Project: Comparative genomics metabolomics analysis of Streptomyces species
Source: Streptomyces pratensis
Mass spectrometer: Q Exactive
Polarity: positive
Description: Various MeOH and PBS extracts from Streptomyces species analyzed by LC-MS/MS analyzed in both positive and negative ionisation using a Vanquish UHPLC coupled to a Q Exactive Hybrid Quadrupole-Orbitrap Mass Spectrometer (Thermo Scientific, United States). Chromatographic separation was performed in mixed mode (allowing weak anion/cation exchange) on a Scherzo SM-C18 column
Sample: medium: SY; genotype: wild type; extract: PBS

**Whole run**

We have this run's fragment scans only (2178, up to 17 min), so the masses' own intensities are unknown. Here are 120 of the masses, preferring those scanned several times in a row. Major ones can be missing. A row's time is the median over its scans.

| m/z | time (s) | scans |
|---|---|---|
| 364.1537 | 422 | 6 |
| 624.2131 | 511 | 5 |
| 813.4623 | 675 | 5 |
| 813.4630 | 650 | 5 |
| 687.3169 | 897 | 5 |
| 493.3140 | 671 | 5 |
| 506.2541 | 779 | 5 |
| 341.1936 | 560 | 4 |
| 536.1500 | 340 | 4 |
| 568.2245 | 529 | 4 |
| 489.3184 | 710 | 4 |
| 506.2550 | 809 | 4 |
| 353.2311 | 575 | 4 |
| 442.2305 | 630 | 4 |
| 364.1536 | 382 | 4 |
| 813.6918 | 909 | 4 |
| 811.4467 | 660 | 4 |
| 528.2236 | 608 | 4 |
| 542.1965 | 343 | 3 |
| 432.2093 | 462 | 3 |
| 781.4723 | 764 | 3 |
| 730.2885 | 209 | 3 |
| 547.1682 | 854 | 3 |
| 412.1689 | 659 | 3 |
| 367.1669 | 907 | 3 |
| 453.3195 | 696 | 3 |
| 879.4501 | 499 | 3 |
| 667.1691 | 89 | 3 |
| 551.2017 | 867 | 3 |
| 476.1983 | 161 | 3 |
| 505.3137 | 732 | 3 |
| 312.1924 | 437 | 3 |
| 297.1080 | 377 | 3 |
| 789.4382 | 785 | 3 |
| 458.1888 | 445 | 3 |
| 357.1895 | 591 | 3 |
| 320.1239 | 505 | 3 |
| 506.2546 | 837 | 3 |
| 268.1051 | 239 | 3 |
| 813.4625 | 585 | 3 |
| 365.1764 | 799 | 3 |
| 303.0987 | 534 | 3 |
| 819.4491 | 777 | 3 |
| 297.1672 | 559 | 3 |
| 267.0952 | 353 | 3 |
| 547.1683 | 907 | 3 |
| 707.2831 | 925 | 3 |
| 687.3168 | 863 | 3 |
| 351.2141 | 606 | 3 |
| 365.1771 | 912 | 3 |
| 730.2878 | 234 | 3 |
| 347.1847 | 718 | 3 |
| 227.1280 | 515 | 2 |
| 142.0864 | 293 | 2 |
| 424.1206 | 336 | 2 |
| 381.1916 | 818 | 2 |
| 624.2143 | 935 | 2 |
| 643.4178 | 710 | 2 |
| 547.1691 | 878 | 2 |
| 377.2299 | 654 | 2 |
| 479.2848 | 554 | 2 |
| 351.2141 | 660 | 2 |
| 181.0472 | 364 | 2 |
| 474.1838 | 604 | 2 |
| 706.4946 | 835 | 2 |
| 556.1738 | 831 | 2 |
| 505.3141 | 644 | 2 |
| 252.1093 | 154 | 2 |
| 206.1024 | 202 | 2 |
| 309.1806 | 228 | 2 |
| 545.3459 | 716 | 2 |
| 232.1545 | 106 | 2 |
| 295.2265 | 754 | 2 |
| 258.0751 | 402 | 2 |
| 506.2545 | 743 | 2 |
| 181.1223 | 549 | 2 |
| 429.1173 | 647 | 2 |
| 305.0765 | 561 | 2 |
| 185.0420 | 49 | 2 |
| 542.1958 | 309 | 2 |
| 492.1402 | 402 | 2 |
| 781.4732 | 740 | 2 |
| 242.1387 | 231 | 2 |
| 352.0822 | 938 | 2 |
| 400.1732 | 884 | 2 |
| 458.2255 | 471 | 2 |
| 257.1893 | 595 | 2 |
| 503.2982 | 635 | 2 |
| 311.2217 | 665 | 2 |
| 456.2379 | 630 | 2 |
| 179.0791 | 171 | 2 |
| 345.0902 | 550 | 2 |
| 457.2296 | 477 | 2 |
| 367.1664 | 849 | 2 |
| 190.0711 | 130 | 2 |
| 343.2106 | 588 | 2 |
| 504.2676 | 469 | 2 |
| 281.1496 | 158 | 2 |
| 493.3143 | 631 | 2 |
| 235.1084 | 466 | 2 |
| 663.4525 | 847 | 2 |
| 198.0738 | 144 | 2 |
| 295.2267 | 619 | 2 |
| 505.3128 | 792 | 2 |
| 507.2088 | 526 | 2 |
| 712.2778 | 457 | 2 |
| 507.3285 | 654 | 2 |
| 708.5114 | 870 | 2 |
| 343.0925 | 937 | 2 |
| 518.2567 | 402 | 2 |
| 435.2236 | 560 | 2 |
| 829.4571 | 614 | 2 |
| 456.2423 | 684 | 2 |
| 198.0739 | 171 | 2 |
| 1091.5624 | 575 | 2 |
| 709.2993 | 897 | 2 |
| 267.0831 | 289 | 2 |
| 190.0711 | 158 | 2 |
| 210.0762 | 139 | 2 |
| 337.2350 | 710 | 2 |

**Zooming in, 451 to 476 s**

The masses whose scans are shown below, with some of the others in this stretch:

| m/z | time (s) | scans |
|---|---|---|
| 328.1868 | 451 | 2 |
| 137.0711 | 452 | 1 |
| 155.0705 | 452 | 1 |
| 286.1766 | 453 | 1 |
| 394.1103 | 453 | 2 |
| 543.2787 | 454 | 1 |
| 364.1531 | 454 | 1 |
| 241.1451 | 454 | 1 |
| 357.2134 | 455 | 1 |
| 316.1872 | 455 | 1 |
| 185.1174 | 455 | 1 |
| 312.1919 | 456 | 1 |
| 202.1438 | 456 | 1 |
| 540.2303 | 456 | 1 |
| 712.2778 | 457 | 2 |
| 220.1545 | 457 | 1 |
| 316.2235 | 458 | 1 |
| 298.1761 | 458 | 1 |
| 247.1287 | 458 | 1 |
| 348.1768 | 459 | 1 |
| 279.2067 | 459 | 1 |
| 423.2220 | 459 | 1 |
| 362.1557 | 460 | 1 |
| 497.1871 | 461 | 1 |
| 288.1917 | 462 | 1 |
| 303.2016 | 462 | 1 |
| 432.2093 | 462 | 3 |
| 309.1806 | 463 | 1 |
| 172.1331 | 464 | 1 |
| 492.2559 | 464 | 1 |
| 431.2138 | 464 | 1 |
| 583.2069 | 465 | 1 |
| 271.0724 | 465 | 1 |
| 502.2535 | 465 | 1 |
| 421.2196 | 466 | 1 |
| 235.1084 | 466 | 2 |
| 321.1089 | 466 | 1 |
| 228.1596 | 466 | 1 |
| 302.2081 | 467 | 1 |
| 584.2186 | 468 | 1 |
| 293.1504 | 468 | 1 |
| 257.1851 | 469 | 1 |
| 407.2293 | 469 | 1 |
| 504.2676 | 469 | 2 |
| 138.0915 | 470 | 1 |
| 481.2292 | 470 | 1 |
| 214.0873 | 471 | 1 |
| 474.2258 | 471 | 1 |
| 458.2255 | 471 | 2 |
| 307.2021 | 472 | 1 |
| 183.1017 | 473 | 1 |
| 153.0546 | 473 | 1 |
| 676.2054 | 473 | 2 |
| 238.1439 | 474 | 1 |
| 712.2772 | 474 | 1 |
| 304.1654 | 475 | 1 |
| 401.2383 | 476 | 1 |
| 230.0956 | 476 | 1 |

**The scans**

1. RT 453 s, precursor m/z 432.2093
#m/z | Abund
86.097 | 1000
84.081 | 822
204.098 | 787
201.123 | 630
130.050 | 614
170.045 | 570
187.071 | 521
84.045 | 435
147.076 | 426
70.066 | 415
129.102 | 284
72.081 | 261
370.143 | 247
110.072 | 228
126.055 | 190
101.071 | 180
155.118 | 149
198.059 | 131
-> By mass alone: 155.118 C8H15N2O+, 147.076 C5H11N2O3+, 130.050 C5H8NO3+, 129.102 C6H13N2O+, 126.055 C6H8NO2+, 110.072 C5H8N3+, 101.071 C4H9N2O+, 86.097 C5H12N+, 84.081 C5H10N+, 84.045 C4H6NO+, 72.081 C4H10N+, 70.066 C4H8N+. Tentative formulas, best first: C17H30N5O8+, score 0.16. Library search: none.

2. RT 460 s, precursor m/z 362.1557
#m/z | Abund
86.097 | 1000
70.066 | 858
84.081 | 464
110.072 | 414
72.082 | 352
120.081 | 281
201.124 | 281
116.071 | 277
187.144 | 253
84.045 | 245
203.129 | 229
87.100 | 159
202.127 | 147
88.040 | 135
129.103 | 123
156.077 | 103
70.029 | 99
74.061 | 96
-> By mass alone: 156.077 C6H10N3O2+, 129.103 C6H13N2O+, 120.081 C8H10N+, 116.071 C5H10NO2+, 110.072 C5H8N3+, 88.040 C3H6NO2+, 86.097 C5H12N+, 84.081 C5H10N+, 84.045 C4H6NO+, 74.061 C3H8NO+. No formula scored well. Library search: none.

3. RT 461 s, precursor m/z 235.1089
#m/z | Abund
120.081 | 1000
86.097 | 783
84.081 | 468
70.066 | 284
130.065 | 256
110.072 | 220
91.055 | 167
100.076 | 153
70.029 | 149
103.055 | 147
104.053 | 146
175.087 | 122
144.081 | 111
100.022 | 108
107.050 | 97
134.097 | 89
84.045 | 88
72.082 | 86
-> Precursor loses C2H4O2 to 175.087. By mass alone: 144.081 C10H10N+, 134.097 C9H12N+, 130.065 C9H8N+, 120.081 C8H10N+, 110.072 C5H8N3+, 107.050 C7H7O+, 103.055 C8H7+, 100.076 C5H10NO+, 91.055 C7H7+, 86.097 C5H12N+, 84.081 C5H10N+, 84.045 C4H6NO+, 70.066 C4H8N+, 70.029 C3H4NO+. No formula scored well. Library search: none.

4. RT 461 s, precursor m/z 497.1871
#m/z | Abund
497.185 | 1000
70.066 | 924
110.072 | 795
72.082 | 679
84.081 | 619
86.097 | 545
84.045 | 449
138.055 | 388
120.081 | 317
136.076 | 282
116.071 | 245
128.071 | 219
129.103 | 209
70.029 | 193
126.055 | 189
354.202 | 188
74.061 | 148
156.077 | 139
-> By mass alone: 156.077 C6H10N3O2+, 138.055 C7H8NO2+, 136.076 C8H10NO+, 129.103 C6H13N2O+, 128.071 C6H10NO2+, 126.055 C6H8NO2+, 120.081 C8H10N+, 116.071 C5H10NO2+, 110.072 C5H8N3+, 86.097 C5H12N+, 84.081 C5H10N+, 84.045 C4H6NO+. No formula scored well. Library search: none.

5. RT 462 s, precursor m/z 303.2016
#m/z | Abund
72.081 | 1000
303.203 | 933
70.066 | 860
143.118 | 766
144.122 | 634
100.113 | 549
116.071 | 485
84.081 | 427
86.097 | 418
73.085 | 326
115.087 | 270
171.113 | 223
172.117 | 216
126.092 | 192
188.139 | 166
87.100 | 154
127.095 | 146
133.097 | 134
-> By mass alone: 171.113 C8H15N2O2+, 143.118 C7H15N2O+, 133.097 C5H13N2O2+, 126.092 C7H12NO+, 116.071 C5H10NO2+, 115.087 C5H11N2O+, 100.113 C6H14N+, 86.097 C5H12N+, 84.081 C5H10N+, 72.081 C4H10N+, 70.066 C4H8N+. Tentative formulas, best first: C13H27N4O4+, score 0.49. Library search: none.

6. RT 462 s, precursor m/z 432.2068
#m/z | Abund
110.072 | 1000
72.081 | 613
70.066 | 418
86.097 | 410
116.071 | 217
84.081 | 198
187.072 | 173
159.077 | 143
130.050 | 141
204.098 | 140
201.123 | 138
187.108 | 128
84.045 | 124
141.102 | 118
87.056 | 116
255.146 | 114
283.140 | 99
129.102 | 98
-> By mass alone: 159.077 C6H11N2O3+, 141.102 C7H13N2O+, 130.050 C5H8NO3+, 129.102 C6H13N2O+, 116.071 C5H10NO2+, 110.072 C5H8N3+, 87.056 C3H7N2O+, 86.097 C5H12N+, 84.081 C5H10N+, 84.045 C4H6NO+, 72.081 C4H10N+, 70.066 C4H8N+. No formula scored well. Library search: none.

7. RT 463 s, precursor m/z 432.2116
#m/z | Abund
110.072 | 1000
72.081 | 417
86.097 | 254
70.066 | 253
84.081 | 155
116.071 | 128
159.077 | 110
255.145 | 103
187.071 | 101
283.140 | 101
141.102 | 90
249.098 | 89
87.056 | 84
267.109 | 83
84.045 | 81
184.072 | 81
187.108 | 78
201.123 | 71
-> Tentative composition C20H31N3NaO6+. This ion alone may not settle the call. (p = 0.51).
Annotated peaks:
- m/z 70.066 C4H8N+
- m/z 72.081 C4H10N+
- m/z 84.045 C4H6NO+
- m/z 84.081 C5H10N+
- m/z 86.097 C5H12N+
- m/z 87.056 C3H7N2O+
- m/z 110.072 C5H8N3+
- m/z 116.071 C5H10NO2+
- m/z 141.102 C7H13N2O+
- m/z 159.077 C6H11N2O3+
- m/z 184.072 C7H10N3O3+
- m/z 187.071 C7H11N2O4+
- m/z 187.108 C8H15N2O3+
- m/z 201.123 C9H17N2O3+

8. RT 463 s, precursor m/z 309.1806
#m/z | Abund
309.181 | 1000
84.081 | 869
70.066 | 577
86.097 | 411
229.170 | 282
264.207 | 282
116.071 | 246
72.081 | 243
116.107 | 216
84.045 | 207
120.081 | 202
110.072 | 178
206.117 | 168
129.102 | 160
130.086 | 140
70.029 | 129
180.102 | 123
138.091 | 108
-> Tentative composition C16H25N2O4+. (p = 0.61).
Annotated peaks:
- m/z 70.029 C3H4NO+
- m/z 70.066 C4H8N+
- m/z 72.081 C4H10N+
- m/z 84.045 C4H6NO+
- m/z 84.081 C5H10N+
- m/z 86.097 C5H12N+
- m/z 116.071 C5H10NO2+ loss of C11H15NO2
- m/z 116.107 C6H14NO+ loss of C10H11NO3
- m/z 120.081 C8H10N+ loss of C8H15NO4
- m/z 129.102 C6H13N2O+ loss of C10H12O3
- m/z 130.086 C6H12NO2+ loss of C10H13NO2
- m/z 138.091 C8H12NO+ loss of C8H13NO3
- m/z 180.102 C10H14NO2+ loss of C6H11NO2
- m/z 206.117 C12H16NO2+ loss of C4H9NO2
- m/z 229.170 C15H21N2+ loss of CH4O4
- m/z 309.181 C16H25N2O4+ precursor

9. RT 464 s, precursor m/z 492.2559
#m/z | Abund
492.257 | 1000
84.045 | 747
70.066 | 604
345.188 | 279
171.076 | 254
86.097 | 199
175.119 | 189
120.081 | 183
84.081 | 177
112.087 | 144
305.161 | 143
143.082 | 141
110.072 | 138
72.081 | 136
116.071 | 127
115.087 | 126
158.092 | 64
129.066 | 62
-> Tentative composition C22H34N7O6+. (p = 0.69). Likely class: Polypeptides.
Ranked candidates for C22H33N7O6 [M+H]+:
- CC(=O)NC(CCC(N)=O)C(=O)NC(Cc1ccccc1)C(=O)NC(CCCNC(=N)N)C(=O)O (in silico): 11%
- CC(=O)NC(CCC(=O)O)C(=O)NC(CCCN=C(N)N)C(=O)NC(Cc1ccccc1)C(N)=O: 4%
- none of these: 85%
Annotated peaks:
- m/z 70.066 C4H8N+
- m/z 72.081 C4H10N+
- m/z 84.045 C4H6NO+
- m/z 84.081 C5H10N+
- m/z 86.097 C5H12N+
- m/z 110.072 C5H8N3+
- m/z 112.087 C5H10N3+
- m/z 115.087 C5H11N2O+
- m/z 116.071 C5H10NO2+
- m/z 120.081 C8H10N+
- m/z 129.066 C5H9N2O2+
- m/z 143.082 C6H11N2O2+
- m/z 158.092 C6H12N3O2+
- m/z 171.076 C7H11N2O3+
- m/z 175.119 C6H15N4O2+
- m/z 305.161 C15H21N4O3+ loss of C7H13N3O3
- m/z 345.188 C13H25N6O5+ loss of C9H9NO
- m/z 492.257 C22H34N7O6+ precursor

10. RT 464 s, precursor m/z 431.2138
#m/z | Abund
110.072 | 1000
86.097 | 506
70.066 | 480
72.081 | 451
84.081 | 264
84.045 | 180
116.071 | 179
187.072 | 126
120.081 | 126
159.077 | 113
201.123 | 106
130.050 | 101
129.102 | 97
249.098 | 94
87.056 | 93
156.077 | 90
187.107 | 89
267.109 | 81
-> Tentative composition C18H31N4O8+. (p = 0.80).
Annotated peaks:
- m/z 70.066 C4H8N+
- m/z 72.081 C4H10N+
- m/z 84.045 C4H6NO+
- m/z 84.081 C5H10N+
- m/z 86.097 C5H12N+
- m/z 87.056 C3H7N2O+
- m/z 110.072 C5H8N3+
- m/z 116.071 C5H10NO2+
- m/z 120.081 C8H10N+
- m/z 129.102 C6H13N2O+
- m/z 130.050 C5H8NO3+
- m/z 156.077 C6H10N3O2+
- m/z 159.077 C6H11N2O3+
- m/z 187.072 C7H11N2O4+
- m/z 187.107 C8H15N2O3+
- m/z 201.123 C9H17N2O3+
- m/z 249.098 C10H17O7+ loss of C8H14N4O

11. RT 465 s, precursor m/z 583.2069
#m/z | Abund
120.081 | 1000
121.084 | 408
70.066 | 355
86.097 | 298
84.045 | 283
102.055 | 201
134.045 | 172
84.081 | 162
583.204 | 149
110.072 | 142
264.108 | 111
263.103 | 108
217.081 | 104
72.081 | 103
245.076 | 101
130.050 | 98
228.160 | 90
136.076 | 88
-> By mass alone: 136.076 C8H10NO+, 130.050 C5H8NO3+, 120.081 C8H10N+, 110.072 C5H8N3+, 102.055 C4H8NO2+, 86.097 C5H12N+, 84.081 C5H10N+, 84.045 C4H6NO+, 72.081 C4H10N+, 70.066 C4H8N+. No formula scored well. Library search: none.

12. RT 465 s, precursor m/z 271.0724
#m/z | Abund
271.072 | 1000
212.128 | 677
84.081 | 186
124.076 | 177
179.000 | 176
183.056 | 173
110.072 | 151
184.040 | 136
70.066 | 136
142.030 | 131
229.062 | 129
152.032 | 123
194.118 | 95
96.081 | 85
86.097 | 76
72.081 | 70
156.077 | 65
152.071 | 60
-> Precursor loses C2H2O to 229.062, C5H7NO3 to 142.030. By mass alone: 156.077 C6H10N3O2+, 110.072 C5H8N3+, 70.066 C4H8N+. No formula scored well. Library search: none.

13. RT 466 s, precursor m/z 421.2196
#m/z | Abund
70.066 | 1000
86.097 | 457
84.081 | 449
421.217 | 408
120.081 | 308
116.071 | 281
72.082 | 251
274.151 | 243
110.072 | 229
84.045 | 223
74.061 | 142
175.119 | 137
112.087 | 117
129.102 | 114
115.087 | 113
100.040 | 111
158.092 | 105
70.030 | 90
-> By mass alone: 158.092 C6H12N3O2+, 129.102 C6H13N2O+, 120.081 C8H10N+, 116.071 C5H10NO2+, 115.087 C5H11N2O+, 112.087 C5H10N3+, 110.072 C5H8N3+, 100.040 C4H6NO2+, 86.097 C5H12N+, 84.081 C5H10N+, 84.045 C4H6NO+, 72.082 C4H10N+. No formula scored well. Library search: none.

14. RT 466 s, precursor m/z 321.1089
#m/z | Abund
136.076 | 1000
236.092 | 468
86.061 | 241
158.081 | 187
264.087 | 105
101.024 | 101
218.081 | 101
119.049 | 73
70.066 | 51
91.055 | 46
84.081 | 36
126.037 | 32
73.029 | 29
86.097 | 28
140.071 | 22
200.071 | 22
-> By mass alone: 158.081 C7H12NO3+, 136.076 C8H10NO+, 101.024 C4H5O3+, 86.061 C4H8NO+, 70.066 C4H8N+. Tentative formulas, best first: C15H17N2O6+, score 0.16. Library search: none.

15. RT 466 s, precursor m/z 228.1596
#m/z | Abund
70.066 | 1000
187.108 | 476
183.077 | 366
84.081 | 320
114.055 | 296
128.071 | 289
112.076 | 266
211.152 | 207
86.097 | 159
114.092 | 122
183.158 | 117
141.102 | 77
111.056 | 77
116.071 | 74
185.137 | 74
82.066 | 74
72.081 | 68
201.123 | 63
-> C12H22NO3+; most likely C12H21NO3 as [M+H]+. No structure assigned. (p = 0.80).
Annotated peaks:
- m/z 70.066 C4H8N+ loss of C8H14O3
- m/z 72.081 C4H10N+ loss of C8H12O3
- m/z 82.066 C5H8N+ loss of C7H14O3
- m/z 84.081 C5H10N+ loss of C7H12O3
- m/z 86.097 C5H12N+ loss of C7H10O3
- m/z 112.076 C6H10NO+ loss of C6H12O2
- m/z 114.055 C5H8NO2+ loss of C7H14O
- m/z 114.092 C6H12NO+ loss of C6H10O2
- m/z 116.071 C5H10NO2+ loss of C7H12O
- m/z 128.071 C6H10NO2+ loss of C6H12O

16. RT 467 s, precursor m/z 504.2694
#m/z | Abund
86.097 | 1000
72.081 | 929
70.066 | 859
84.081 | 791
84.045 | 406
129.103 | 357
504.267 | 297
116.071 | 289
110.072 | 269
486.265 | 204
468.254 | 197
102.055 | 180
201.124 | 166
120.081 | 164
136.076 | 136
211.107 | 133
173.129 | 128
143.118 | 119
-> By mass alone: 173.129 C8H17N2O2+, 143.118 C7H15N2O+, 136.076 C8H10NO+, 129.103 C6H13N2O+, 120.081 C8H10N+, 116.071 C5H10NO2+, 110.072 C5H8N3+, 102.055 C4H8NO2+, 86.097 C5H12N+, 84.081 C5H10N+, 84.045 C4H6NO+, 72.081 C4H10N+. No formula scored well. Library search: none.

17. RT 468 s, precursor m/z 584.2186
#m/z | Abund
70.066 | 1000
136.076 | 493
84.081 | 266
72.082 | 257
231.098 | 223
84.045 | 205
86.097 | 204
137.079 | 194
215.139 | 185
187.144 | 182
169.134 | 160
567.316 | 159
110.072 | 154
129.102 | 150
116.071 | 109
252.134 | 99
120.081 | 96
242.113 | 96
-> By mass alone: 169.134 C9H17N2O+, 136.076 C8H10NO+, 129.102 C6H13N2O+, 120.081 C8H10N+, 116.071 C5H10NO2+, 110.072 C5H8N3+, 86.097 C5H12N+, 84.081 C5H10N+, 84.045 C4H6NO+. No formula scored well. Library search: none.

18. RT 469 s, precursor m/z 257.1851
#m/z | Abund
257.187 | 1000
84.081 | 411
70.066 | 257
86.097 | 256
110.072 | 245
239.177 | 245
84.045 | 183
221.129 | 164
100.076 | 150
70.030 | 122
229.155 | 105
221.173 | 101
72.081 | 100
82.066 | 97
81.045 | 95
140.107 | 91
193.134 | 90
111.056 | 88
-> Tentative composition C13H25N2O3+. A better scan would help confirm this. (p = 0.85).
Annotated peaks:
- m/z 70.030 C3H4NO+ loss of C10H21NO2
- m/z 70.066 C4H8N+ loss of C9H17NO3
- m/z 72.081 C4H10N+ loss of C9H15NO3
- m/z 81.045 C4H5N2+ loss of C9H20O3
- m/z 82.066 C5H8N+ loss of C8H17NO3
- m/z 84.045 C4H6NO+ loss of C9H19NO2
- m/z 84.081 C5H10N+ loss of C8H15NO3
- m/z 86.097 C5H12N+ loss of C8H13NO3
- m/z 100.076 C5H10NO+ loss of C8H15NO2
- m/z 111.056 C5H7N2O+ loss of C8H18O2
- m/z 140.107 C8H14NO+ loss of C5H11NO2
- m/z 193.134 C11H17N2O+
- m/z 229.155 C11H21N2O3+ loss of C2H4
- m/z 257.187 C13H25N2O3+ precursor

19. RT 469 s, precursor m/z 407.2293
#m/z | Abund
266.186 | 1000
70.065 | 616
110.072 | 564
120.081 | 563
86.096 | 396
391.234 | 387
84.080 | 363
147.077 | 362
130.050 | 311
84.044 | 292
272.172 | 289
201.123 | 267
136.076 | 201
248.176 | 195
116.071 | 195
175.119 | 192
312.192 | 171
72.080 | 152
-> Tentative composition C20H31N4O5+. This spectrum alone may not be enough to confirm it. (p = 0.56).
Ranked candidates for C20H30N4O5 [M+H]+:
- Ile-Gln-Phe, CCC(C)C(N)C(=O)NC(CCC(N)=O)C(=O)NC(Cc1ccccc1)C(=O)O: 19%
- Leu-Gln-Phe, CC(C)CC(N)C(=O)NC(CCC(N)=O)C(=O)NC(Cc1ccccc1)C(=O)O: 6%
- none of these: 75%
Annotated peaks:
- m/z 70.065 C4H8N+
- m/z 72.080 C4H10N+
- m/z 84.044 C4H6NO+
- m/z 84.080 C5H10N+
- m/z 86.096 C5H12N+
- m/z 110.072 C5H8N3+
- m/z 116.071 C5H10NO2+
- m/z 120.081 C8H10N+
- m/z 130.050 C5H8NO3+
- m/z 136.076 C8H10NO+
- m/z 147.077 C5H11N2O3+
- m/z 175.119 C6H15N4O2+
- m/z 201.123 C9H17N2O3+
- m/z 248.176 C14H22N3O+ loss of C6H9NO4
- m/z 266.186 C14H24N3O2+ loss of C6H7NO3
- m/z 312.192 C15H26N3O4+ loss of C5H5NO

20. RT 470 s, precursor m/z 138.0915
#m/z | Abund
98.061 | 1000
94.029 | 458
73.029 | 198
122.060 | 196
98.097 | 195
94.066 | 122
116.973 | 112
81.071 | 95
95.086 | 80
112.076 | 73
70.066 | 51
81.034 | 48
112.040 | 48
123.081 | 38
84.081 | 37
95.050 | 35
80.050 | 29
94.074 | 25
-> Composition C8H12NO+; not identified further. (p = 0.96).
Annotated peaks:
- m/z 70.066 C4H8N+ loss of C4H4O
- m/z 81.034 C5H5O+ loss of C3H7N
- m/z 81.071 C6H9+ loss of C2H3NO
- m/z 94.029 C5H4NO+ loss of C3H8
- m/z 94.066 C6H8N+ loss of C2H4O
- m/z 95.086 C7H11+ loss of HNCO
- m/z 98.061 C5H8NO+ loss of C3H4
- m/z 112.076 C6H10NO+ loss of C2H2
- m/z 122.060 C7H8NO+ loss of CH4

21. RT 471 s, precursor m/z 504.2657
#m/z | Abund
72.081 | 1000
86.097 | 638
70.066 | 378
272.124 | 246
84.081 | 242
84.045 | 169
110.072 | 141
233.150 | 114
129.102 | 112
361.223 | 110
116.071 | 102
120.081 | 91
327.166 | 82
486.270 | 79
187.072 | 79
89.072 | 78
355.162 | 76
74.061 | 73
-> Tentative composition C21H38N5O9+. A better scan would help confirm this. (p = 0.54).
Annotated peaks:
- m/z 70.066 C4H8N+
- m/z 72.081 C4H10N+
- m/z 74.061 C3H8NO+
- m/z 84.045 C4H6NO+
- m/z 84.081 C5H10N+
- m/z 86.097 C5H12N+
- m/z 89.072 C3H9N2O+
- m/z 110.072 C5H8N3+
- m/z 116.071 C5H10NO2+
- m/z 120.081 C8H10N+
- m/z 129.102 C6H13N2O+
- m/z 187.072 C7H11N2O4+
- m/z 233.150 C10H21N2O4+
- m/z 272.124 C11H18N3O5+
- m/z 355.162 C15H23N4O6+ loss of C6H15NO3

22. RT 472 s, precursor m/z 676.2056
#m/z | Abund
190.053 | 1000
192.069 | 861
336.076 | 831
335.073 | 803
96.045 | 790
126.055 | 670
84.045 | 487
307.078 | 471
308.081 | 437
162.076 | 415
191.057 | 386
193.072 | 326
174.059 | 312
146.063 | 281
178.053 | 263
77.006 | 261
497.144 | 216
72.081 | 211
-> By mass alone: 126.055 C6H8NO2+, 96.045 C5H6NO+, 84.045 C4H6NO+, 72.081 C4H10N+. No formula scored well. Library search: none.

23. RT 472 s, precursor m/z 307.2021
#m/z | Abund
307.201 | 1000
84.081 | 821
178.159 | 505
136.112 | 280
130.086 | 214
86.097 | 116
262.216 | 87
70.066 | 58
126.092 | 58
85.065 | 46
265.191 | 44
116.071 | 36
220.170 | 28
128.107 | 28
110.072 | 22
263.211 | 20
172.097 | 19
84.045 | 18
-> Tentative composition C17H27N2O3+. This ion alone may not settle the call. (p = 0.71).
Annotated peaks:
- m/z 70.066 C4H8N+
- m/z 84.081 C5H10N+
- m/z 85.065 C5H9O+
- m/z 86.097 C5H12N+
- m/z 116.071 C5H10NO2+ loss of C12H17NO
- m/z 126.092 C7H12NO+ loss of C10H15NO2
- m/z 130.086 C6H12NO2+ loss of C11H15NO
- m/z 136.112 C9H14N+ loss of C8H13NO3
- m/z 178.159 C12H20N+ loss of C5H7NO3
- m/z 265.191 C15H25N2O2+ loss of C2H2O
- m/z 307.201 C17H27N2O3+ precursor

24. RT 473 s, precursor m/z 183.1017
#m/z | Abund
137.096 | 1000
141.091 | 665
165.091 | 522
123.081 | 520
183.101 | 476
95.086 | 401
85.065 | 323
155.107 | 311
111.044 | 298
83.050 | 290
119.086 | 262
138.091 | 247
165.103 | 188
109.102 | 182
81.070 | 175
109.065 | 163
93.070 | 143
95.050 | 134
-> Composition C10H15O3+; not identified further. (p = 1.00).
Annotated peaks:
- m/z 81.070 C6H9+ loss of C4H6O3
- m/z 83.050 C5H7O+ loss of C5H8O2
- m/z 85.065 C5H9O+ loss of C5H6O2
- m/z 93.070 C7H9+ loss of C3H6O3
- m/z 95.050 C6H7O+ loss of C4H8O2
- m/z 95.086 C7H11+ loss of C3H4O3
- m/z 109.065 C7H9O+ loss of C3H6O2
- m/z 109.102 C8H13+ loss of C2H2O3
- m/z 111.044 C6H7O2+ loss of C4H8O
- m/z 119.086 C9H11+ loss of CH2O2 + H2O
- m/z 123.081 C8H11O+ loss of C2H4O2
- m/z 137.096 C9H13O+ loss of CH2O2
- m/z 141.091 C8H13O2+ loss of C2H2O
- m/z 155.107 C9H15O2+ loss of CO
- m/z 165.091 C10H13O2+ loss of H2O
- m/z 183.101 C10H15O3+ precursor

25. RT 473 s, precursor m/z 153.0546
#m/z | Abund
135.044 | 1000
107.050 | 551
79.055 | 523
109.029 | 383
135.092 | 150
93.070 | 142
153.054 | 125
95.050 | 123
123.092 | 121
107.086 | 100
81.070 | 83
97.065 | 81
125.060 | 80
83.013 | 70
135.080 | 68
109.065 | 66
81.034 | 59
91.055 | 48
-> Composition C8H9O3+; not identified further. (p = 1.00).
Annotated peaks:
- m/z 79.055 C6H7+ loss of C2H2O3
- m/z 81.034 C5H5O+ loss of C3H4O2
- m/z 81.070 C6H9+ loss of C2O3
- m/z 83.013 C4H3O2+ loss of C4H6O
- m/z 91.055 C7H7+ loss of CH2O3
- m/z 95.050 C6H7O+ loss of C2H2O2
- m/z 97.065 C6H9O+ loss of C2O2
- m/z 107.050 C7H7O+ loss of CH2O2
- m/z 109.029 C6H5O2+ loss of C2H4O
- m/z 109.065 C7H9O+ loss of CO2
- m/z 125.060 C7H9O2+ loss of CO
- m/z 135.044 C8H7O2+ loss of H2O
- m/z 153.054 C8H9O3+ precursor

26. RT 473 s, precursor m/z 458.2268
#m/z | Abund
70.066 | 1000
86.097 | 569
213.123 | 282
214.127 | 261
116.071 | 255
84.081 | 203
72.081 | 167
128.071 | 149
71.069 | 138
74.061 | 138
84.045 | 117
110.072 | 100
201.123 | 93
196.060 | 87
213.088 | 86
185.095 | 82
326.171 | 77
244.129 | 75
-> By mass alone: 128.071 C6H10NO2+, 116.071 C5H10NO2+, 110.072 C5H8N3+, 86.097 C5H12N+, 84.081 C5H10N+, 84.045 C4H6NO+, 74.061 C3H8NO+, 72.081 C4H10N+, 70.066 C4H8N+. No formula scored well. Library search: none.

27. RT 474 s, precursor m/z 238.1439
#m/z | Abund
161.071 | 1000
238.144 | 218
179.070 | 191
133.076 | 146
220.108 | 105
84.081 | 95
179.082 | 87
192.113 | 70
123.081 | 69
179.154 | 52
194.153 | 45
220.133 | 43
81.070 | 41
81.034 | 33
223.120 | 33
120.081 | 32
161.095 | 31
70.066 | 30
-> Tentative composition C13H20NO3+. Much of the strong signal is not assigned to this ion.

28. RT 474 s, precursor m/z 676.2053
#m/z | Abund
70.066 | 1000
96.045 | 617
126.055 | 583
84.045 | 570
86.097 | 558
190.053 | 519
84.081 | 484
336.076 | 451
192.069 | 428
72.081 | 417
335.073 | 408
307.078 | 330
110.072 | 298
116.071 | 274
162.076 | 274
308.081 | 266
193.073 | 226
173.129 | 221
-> By mass alone: 173.129 C8H17N2O2+, 126.055 C6H8NO2+, 116.071 C5H10NO2+, 110.072 C5H8N3+, 96.045 C5H6NO+, 86.097 C5H12N+, 84.081 C5H10N+, 84.045 C4H6NO+, 72.081 C4H10N+, 70.066 C4H8N+. No formula scored well. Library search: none.

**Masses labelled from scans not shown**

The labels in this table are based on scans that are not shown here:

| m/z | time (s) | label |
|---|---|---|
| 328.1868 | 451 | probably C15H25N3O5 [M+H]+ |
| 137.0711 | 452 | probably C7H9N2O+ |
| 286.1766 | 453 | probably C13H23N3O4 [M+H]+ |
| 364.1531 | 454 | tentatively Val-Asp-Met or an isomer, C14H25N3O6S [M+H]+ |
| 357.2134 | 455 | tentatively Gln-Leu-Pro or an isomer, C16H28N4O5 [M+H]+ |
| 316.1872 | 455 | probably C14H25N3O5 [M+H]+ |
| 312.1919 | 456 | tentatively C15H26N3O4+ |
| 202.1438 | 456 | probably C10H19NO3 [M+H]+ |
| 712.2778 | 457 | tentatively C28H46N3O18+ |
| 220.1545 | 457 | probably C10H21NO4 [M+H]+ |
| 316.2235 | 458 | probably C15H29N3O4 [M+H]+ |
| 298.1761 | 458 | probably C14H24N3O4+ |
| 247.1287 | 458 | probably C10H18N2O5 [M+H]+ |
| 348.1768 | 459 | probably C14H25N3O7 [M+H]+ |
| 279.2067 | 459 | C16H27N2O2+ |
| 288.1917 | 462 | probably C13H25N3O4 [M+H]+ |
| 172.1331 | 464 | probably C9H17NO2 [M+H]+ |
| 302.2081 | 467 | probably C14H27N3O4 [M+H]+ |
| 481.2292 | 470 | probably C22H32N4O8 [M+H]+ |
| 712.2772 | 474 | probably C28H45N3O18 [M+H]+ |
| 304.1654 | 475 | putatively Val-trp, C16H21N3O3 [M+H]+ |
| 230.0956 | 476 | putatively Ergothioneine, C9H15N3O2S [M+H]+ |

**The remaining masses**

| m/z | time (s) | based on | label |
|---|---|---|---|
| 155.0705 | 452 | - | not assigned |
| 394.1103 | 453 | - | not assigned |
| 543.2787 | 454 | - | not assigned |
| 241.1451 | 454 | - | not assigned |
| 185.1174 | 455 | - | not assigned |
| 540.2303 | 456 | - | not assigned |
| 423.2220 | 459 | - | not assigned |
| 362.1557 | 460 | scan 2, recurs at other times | not assigned (perhaps background, or a peak's tail) |
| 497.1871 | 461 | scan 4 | not assigned |
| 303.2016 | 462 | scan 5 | not assigned |
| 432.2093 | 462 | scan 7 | tentatively C20H31N3NaO6+ |
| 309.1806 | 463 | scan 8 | tentatively C16H25N2O4+ |
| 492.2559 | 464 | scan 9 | tentatively C22H34N7O6+ |
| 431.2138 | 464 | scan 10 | tentatively C18H31N4O8+ |
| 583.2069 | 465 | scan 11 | not assigned |
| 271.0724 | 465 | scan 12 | not assigned |
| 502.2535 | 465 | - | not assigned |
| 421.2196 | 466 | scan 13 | not assigned |
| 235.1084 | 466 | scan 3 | not assigned |
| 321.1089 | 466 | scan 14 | not assigned |
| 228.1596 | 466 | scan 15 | probably C12H21NO3 [M+H]+ |
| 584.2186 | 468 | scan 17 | not assigned |
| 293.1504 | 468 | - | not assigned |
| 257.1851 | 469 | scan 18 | tentatively C13H25N2O3+ |
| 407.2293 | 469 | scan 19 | tentatively C20H31N4O5+ |
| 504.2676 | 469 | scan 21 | tentatively C21H38N5O9+ |
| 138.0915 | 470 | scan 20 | C8H12NO+ |
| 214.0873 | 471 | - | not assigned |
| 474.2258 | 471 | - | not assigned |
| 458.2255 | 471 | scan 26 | not assigned |
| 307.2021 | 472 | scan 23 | tentatively C17H27N2O3+ |
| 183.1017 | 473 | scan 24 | C10H15O3+ |
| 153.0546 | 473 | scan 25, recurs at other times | C8H9O3+ (perhaps background, or a peak's tail) |
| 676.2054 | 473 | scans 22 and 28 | not assigned |
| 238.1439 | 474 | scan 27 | tentatively C13H20NO3+ (the spectrum may be mixed) |
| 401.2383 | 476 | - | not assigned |